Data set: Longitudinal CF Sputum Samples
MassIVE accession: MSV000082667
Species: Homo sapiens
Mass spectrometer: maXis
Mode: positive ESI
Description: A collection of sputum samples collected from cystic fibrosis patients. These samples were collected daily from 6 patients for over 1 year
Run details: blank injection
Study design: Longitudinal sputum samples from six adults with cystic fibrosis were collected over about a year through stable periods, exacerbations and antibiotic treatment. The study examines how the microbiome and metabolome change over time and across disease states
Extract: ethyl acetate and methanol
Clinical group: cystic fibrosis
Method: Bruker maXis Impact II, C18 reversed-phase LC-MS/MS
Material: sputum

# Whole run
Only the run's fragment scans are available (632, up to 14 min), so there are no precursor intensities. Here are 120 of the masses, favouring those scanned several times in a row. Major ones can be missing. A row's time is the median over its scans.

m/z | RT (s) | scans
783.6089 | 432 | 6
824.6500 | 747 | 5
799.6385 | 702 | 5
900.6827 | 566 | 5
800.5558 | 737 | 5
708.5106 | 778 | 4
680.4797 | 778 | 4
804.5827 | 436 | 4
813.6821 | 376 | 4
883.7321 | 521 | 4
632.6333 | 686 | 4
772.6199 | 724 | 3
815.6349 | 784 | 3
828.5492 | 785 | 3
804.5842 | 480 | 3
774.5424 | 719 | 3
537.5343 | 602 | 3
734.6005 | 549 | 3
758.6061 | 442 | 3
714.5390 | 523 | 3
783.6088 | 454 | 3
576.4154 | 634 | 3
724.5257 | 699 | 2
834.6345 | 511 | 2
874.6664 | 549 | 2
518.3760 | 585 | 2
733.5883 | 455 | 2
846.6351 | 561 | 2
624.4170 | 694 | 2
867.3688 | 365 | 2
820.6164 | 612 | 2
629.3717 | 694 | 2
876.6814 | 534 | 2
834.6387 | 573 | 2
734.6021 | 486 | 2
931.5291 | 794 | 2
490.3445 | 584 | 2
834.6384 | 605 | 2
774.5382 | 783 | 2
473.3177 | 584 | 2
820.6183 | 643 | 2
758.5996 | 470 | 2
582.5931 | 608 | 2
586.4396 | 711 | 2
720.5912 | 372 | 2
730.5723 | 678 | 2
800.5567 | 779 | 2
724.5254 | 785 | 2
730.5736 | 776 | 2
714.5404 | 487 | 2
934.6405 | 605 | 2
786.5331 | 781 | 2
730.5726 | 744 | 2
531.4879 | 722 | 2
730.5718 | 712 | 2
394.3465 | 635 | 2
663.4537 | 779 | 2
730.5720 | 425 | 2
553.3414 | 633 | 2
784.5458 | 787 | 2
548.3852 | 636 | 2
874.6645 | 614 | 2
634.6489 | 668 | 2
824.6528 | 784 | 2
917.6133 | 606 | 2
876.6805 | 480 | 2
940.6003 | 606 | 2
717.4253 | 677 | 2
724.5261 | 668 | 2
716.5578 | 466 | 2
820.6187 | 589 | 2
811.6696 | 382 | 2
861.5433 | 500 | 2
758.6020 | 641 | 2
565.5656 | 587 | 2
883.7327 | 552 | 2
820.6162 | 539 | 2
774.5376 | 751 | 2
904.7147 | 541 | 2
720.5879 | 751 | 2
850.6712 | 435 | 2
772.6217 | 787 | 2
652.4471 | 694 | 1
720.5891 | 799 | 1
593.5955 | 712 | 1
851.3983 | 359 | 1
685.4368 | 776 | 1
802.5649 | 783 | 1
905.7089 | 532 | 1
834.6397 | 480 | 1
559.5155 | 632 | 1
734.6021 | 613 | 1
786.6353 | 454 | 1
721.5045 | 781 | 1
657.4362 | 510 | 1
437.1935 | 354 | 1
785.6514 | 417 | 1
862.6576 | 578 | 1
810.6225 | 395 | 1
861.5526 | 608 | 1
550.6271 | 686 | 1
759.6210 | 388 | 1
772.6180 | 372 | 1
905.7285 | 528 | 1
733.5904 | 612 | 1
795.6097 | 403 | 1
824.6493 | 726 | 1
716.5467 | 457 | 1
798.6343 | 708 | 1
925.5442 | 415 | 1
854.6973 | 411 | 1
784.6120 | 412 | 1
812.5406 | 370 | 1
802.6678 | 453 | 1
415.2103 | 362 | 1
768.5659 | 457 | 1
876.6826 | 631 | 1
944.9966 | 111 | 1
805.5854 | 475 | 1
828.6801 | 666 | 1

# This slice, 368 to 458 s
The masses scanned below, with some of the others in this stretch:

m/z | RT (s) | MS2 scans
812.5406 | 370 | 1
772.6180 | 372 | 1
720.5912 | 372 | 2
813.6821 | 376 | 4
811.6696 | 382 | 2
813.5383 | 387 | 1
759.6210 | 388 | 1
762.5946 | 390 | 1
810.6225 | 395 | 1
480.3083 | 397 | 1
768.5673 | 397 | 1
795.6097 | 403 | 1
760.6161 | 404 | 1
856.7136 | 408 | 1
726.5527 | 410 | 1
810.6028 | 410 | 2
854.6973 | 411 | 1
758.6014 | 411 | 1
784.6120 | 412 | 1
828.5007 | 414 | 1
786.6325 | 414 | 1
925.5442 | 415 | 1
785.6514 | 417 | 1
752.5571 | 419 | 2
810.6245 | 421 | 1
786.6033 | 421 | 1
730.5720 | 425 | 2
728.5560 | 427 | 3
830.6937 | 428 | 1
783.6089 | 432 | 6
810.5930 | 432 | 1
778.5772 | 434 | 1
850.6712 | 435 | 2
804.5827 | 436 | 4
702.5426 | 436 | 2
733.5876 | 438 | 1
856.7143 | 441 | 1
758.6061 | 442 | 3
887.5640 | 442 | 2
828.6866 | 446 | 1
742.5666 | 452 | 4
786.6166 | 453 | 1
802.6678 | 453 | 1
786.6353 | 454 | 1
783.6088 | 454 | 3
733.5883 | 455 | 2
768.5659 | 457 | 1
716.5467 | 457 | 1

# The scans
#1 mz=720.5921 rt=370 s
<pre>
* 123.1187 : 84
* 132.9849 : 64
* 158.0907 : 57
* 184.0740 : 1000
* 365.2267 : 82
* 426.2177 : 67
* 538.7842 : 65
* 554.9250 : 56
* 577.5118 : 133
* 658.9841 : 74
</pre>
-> [M+H]+ of PC O-32:0, C40H82NO7P (rule-based lipid annotation). Only the total of carbons and double bonds is known.

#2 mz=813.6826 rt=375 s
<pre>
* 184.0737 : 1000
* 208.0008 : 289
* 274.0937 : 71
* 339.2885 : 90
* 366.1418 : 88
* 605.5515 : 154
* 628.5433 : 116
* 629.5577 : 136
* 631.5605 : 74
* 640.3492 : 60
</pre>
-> Likely the lipid SM 42:2;O2 (C47H93N2O6P, [M+H]+).
Peaks: 628.5433 C37H75NO4P+

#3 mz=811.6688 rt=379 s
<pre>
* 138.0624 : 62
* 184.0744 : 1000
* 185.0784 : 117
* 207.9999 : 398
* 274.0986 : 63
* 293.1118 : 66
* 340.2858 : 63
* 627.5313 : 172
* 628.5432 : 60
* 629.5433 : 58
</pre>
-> Likely the lipid SM 42:3;O2 (C47H91N2O6P, [M+H]+).
Peaks: 628.5432 C37H75NO4P+; 340.2858 C20H38NO3+; 207.9999 C5H7NO6P+

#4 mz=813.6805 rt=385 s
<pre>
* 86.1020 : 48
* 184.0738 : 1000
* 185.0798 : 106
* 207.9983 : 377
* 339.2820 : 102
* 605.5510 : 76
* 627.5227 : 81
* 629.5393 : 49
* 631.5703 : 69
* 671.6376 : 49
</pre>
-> SM 42:2;O2, C47H93N2O6P, [M+H]+; sphingomyelin by its class-specific fragments. Sum composition; the individual chains are not resolved.
Peaks: 631.5703 C40H75N2O3+; 627.5227 C36H72N2O4P+; 207.9983 C5H7NO6P+

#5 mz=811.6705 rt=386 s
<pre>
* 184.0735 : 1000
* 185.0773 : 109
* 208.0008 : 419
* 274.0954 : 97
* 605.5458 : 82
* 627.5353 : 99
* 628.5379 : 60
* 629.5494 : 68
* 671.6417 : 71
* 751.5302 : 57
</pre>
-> Fragments are those of a sphingomyelin. Mass fits SM 42:3;O2, C47H91N2O6P, as [M+H]+. Only the total of carbons and double bonds is known.
Peaks: 628.5379 C37H75NO4P+

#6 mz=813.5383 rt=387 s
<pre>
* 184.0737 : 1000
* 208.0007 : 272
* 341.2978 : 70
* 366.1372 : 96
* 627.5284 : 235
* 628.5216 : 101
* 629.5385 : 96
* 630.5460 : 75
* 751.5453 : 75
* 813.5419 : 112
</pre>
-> Ion formula probably C44H79NO10P+. The selected precursor is its M+1 isotope peak.

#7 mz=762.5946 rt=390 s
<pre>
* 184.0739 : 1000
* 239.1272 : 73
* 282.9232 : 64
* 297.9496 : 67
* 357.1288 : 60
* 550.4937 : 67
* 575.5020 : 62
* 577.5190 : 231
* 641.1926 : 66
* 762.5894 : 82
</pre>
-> Tentatively the lipid PC 34:0 (C42H84NO8P, [M+H]+).
Peaks: 577.5190 C37H69O4+; 550.4937 C31H69NO4P+; 239.1272 C13H19O4+

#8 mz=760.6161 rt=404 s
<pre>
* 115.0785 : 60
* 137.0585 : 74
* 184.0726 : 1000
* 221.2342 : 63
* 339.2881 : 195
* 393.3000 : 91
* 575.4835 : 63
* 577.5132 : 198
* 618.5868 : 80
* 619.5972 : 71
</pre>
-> Ion formula probably C43H87NO7P+.
Peaks: 619.5972 C41H79O3+; 577.5132 C37H69O4+; 393.3000 C24H41O4+; 339.2881 C21H39O3+; 137.0585 C8H9O2+

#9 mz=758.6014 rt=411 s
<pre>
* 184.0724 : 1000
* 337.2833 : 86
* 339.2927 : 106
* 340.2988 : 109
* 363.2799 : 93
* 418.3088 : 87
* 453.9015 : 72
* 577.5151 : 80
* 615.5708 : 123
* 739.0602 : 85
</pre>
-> Ion formula probably C43H85NO7P+.
Peaks: 615.5708 C41H75O3+; 577.5151 C37H69O4+; 418.3088 C22H45NO4P+; 340.2988 C24H38N+; 337.2833 C18H42O3P+

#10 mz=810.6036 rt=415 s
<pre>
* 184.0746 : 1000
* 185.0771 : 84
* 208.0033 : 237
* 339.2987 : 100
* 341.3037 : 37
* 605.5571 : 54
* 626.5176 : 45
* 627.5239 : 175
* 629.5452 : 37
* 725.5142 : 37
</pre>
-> Lipid: PC 38:4 (C46H84NO8P, [M+H]+). Only the total of carbons and double bonds is known.
Peaks: 605.5571 C36H78O4P+

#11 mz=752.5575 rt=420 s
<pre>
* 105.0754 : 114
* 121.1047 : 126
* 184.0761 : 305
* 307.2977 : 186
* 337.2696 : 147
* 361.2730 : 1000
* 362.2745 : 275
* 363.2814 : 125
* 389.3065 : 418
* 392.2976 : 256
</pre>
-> Composition C43H79NO7P+; not identified further. Class: Glycerophospholipids.
Peaks: 361.2730 C23H37O3+; 307.2977 C21H39O+

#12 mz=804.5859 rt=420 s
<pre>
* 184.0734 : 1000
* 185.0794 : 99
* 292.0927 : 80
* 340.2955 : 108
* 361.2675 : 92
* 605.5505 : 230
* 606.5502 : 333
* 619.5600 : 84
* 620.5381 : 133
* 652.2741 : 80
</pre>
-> Formula only (level 4): ion C47H83NO7P+; adduct uncertain.
Peaks: 605.5505 C39H73O4+; 292.0927 C11H19NO6P+

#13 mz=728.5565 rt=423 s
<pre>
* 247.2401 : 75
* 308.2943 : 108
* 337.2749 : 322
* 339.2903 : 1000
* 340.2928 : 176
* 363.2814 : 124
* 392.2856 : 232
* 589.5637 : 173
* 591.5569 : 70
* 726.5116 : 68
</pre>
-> Tentatively the lipid PE O-36:3 (C41H78NO7P, [M+H]+).
Peaks: 339.2903 C21H39O3+; 337.2749 C21H37O3+; 308.2943 C20H38NO+; 247.2401 C18H31+

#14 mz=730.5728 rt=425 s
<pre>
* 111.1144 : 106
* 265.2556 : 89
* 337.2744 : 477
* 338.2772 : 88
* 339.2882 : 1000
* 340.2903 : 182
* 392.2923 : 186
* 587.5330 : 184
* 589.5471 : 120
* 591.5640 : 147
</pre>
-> Tentatively the lipid PE O-36:2 (C41H80NO7P, [M+H]+).
Peaks: 339.2882 C21H39O3+; 337.2744 C21H37O3+

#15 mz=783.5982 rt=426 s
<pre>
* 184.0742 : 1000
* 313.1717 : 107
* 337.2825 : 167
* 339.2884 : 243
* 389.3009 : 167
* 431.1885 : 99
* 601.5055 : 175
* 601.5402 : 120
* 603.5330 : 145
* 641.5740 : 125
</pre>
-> Likely the lipid PC O-36:5 (C44H80NO7P, [M+NH4]+).
Peaks: 337.2825 C20H37N2O2+

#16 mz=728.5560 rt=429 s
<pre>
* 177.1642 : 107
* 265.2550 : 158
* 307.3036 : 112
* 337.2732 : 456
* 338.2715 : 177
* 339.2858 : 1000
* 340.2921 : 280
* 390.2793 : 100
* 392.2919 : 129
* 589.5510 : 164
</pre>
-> Tentatively the lipid PE O-36:3 (C41H78NO7P, [M+H]+).
Peaks: 339.2858 C21H39O3+; 337.2732 C21H37O3+; 177.1642 C13H21+

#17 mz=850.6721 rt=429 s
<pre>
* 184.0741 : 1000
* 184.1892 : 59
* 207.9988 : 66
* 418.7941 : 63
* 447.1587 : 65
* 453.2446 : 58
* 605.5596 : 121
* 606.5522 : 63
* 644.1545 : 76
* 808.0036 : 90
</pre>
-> Tentatively the lipid PC O-42:5 (C50H92NO7P, [M+H]+). This scan alone may not settle the call.
Peaks: 606.5522 C35H77NO4P+; 207.9988 C5H7NO6P+

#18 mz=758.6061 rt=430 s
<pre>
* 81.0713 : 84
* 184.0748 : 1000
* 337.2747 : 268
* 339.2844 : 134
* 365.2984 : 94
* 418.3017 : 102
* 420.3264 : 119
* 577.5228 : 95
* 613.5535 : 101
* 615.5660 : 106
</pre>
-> Ion formula probably C43H85NO7P+. Class: Glycerophospholipids.
Peaks: 613.5535 C41H73O3+; 577.5228 C37H69O4+; 420.3264 C22H47NO4P+; 337.2747 C21H37O3+

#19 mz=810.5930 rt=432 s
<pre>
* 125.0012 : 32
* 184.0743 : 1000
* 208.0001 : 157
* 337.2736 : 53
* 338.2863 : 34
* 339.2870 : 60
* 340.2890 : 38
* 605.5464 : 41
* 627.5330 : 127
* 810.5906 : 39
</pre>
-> Tentatively the lipid PC 38:4 (C46H84NO8P, [M+H]+).
Peaks: 810.5906 C46H85NO8P+ (precursor); 627.5330 C41H71O4+; 605.5464 C39H73O4+; 339.2870 C21H39O3+; 337.2736 C21H37O3+; 208.0001 C5H7NO6P+

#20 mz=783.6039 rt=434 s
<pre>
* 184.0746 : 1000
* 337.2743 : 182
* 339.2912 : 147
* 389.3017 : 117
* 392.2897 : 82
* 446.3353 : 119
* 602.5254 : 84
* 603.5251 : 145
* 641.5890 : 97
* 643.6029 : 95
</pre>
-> Tentatively the lipid PC O-36:5 (C44H80NO7P, [M+NH4]+). This scan alone may not settle the call.
Peaks: 446.3353 C24H49NO4P+; 392.2897 C20H43NO4P+

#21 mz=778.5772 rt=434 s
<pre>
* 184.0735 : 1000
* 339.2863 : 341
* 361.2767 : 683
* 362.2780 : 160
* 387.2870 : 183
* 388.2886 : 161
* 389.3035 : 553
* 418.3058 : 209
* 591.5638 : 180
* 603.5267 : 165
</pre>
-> Ion formula probably C45H81NO7P+. Class: Glycerophospholipids. This scan alone may not settle the call.
Peaks: 389.3035 C25H41O3+; 387.2870 C25H39O3+; 339.2863 C21H39O3+

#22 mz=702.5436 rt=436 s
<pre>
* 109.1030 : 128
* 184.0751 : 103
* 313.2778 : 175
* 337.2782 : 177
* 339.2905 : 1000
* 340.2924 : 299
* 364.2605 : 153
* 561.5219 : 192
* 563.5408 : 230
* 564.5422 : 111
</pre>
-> Composition C39H77NO7P+; not identified further. Class: Glycerophospholipids.
Peaks: 563.5408 C37H71O3+; 561.5219 C37H69O3+; 339.2905 C21H39O3+

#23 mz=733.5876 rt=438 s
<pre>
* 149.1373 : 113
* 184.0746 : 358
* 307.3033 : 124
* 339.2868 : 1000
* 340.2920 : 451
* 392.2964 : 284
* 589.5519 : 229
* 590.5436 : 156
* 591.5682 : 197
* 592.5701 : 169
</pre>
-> Ion formula probably C40H82N2O7P+.
Peaks: 339.2868 C21H39O3+

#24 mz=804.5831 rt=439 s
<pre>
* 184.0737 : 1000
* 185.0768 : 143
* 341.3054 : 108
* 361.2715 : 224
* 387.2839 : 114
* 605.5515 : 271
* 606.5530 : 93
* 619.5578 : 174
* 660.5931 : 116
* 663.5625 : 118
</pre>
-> Mass differences fit C2H8NO4P to 663.5625.

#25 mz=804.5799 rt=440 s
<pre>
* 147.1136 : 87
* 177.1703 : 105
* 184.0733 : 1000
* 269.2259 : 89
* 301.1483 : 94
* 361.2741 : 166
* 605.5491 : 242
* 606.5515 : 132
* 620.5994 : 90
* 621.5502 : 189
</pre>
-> Ion formula probably C43H83NO10P+. This scan alone may not settle the call.
Peaks: 620.5994 C40H78NO3+; 606.5515 C35H77NO4P+; 605.5491 C39H73O4+; 361.2741 C23H37O3+; 269.2259 C20H29+

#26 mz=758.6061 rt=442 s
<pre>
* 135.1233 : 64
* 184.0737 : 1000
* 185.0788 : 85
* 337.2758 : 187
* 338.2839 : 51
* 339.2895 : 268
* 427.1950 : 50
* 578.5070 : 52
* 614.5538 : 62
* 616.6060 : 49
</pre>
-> Ion formula probably C43H85NO7P+. Class: Glycerophospholipids.
Peaks: 339.2895 C21H39O3+

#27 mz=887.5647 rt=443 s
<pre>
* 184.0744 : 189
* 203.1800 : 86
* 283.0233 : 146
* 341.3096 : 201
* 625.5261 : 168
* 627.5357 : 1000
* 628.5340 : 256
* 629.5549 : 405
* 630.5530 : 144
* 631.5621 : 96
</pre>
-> Likely the lipid PI 38:4 (C47H83O13P, [M+H]+).
Peaks: 627.5357 C41H71O4+; 625.5261 C38H74O4P+; 203.1800 C15H23+

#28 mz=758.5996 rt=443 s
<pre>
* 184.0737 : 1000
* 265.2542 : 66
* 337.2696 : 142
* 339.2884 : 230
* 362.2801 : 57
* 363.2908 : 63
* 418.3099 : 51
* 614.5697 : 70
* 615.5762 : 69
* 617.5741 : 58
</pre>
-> Ion formula probably C43H85NO7P+. This scan alone may not settle the call.
Peaks: 418.3099 C22H45NO4P+; 339.2884 C21H39O3+; 265.2542 C18H33O+

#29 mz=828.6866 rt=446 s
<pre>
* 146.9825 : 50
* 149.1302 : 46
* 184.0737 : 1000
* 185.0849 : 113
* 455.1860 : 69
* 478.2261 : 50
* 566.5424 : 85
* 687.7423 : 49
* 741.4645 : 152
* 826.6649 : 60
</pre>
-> C48H95NO7P+; most likely C48H94NO7P as [M+H]+. No structure assigned. This scan alone may not settle the call.
Peaks: 146.9825 C4H4O4P+

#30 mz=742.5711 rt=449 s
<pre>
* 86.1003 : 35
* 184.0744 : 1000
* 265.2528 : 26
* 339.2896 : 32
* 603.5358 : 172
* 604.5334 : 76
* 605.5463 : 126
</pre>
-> Level 3: PC O-34:3 | C42H80NO7P | [M+H]+. Only the total of carbons and double bonds is known.
Peaks: 605.5463 C39H73O4+; 603.5358 C39H71O4+

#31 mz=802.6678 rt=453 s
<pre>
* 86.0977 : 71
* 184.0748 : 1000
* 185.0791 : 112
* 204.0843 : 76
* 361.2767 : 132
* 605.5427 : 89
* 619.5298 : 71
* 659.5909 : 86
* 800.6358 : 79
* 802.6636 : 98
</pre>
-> Lipid: PC O-38:1 (C46H92NO7P, [M+H]+).
Peaks: 802.6636 C46H93NO7P+ (precursor); 86.0977 C5H12N+

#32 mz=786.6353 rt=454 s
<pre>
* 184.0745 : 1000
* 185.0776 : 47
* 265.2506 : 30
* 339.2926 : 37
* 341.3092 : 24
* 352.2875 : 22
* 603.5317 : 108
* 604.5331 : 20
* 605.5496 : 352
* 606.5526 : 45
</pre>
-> Ion formula probably C45H89NO7P+.
Peaks: 605.5496 C39H73O4+; 603.5317 C39H71O4+

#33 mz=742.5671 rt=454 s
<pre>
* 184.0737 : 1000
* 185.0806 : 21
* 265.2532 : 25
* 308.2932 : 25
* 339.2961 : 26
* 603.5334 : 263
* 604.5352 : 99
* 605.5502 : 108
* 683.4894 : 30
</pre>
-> C42H81NO7P+; most likely C42H80NO7P as [M+H]+. No structure assigned. Class: Glycerophospholipids.
Peaks: 605.5502 C39H73O4+; 603.5334 C39H71O4+

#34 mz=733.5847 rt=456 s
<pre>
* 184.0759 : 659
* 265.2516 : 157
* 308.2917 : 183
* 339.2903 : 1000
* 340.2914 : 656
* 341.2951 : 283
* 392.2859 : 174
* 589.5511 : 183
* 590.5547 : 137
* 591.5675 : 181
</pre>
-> Ion formula probably C40H82N2O7P+.
Peaks: 308.2917 C20H38NO+; 265.2516 C18H33O+

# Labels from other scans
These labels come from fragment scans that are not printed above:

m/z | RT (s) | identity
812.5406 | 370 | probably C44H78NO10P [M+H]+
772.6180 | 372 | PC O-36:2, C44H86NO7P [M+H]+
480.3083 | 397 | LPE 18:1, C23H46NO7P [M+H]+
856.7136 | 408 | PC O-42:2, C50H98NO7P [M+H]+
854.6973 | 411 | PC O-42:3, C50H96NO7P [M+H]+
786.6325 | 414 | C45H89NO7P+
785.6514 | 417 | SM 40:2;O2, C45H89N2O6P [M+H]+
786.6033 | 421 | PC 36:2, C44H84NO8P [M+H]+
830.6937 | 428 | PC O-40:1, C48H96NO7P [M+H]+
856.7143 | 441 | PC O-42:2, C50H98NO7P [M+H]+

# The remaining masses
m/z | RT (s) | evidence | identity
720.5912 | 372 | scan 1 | PC O-32:0, C40H82NO7P [M+H]+
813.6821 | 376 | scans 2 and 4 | likely SM 42:2;O2, C47H93N2O6P [M+H]+
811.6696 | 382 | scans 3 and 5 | likely SM 42:3;O2, C47H91N2O6P [M+H]+
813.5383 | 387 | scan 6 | perhaps an isotope peak of C44H79NO10P+
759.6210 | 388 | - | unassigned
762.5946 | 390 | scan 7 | tentatively PC 34:0, C42H84NO8P [M+H]+
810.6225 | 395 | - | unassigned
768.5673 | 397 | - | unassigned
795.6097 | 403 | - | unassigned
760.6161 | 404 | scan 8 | tentatively C43H87NO7P+
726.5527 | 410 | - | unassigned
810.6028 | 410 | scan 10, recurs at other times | PC 38:4, C46H84NO8P [M+H]+ (perhaps background, or a peak's tail)
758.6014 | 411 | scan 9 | tentatively C43H85NO7P+
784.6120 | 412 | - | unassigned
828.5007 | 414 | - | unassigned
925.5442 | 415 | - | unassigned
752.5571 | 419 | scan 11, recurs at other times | C43H79NO7P+ (perhaps background, or a peak's tail)
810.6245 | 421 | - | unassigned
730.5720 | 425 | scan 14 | tentatively PE O-36:2, C41H80NO7P [M+H]+
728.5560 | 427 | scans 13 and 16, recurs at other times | tentatively PE O-36:3, C41H78NO7P [M+H]+ (perhaps background, or a peak's tail)
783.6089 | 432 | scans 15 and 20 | likely PC O-36:5, C44H80NO7P [M+NH4]+
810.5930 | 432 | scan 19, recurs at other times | tentatively PC 38:4, C46H84NO8P [M+H]+ (perhaps background, or a peak's tail)
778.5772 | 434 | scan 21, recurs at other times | tentatively C45H81NO7P+ (perhaps background, or a peak's tail)
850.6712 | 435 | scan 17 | tentatively PC O-42:5, C50H92NO7P [M+H]+
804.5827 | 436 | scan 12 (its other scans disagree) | C47H83NO7P+
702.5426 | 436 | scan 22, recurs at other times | C39H77NO7P+ (perhaps background, or a peak's tail)
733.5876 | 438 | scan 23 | tentatively C40H82N2O7P+
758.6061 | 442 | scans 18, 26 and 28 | tentatively C43H85NO7P+
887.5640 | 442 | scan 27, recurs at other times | likely PI 38:4, C47H83O13P [M+H]+ (perhaps background, or a peak's tail)
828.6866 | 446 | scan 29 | probably C48H94NO7P [M+H]+
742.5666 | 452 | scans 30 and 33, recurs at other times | PC O-34:3, C42H80NO7P [M+H]+ (perhaps background, or a peak's tail)
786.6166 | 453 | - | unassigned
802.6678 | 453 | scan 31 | PC O-38:1, C46H92NO7P [M+H]+
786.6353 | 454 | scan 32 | tentatively C45H89NO7P+
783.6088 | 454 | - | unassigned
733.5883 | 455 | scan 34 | tentatively C40H82N2O7P+
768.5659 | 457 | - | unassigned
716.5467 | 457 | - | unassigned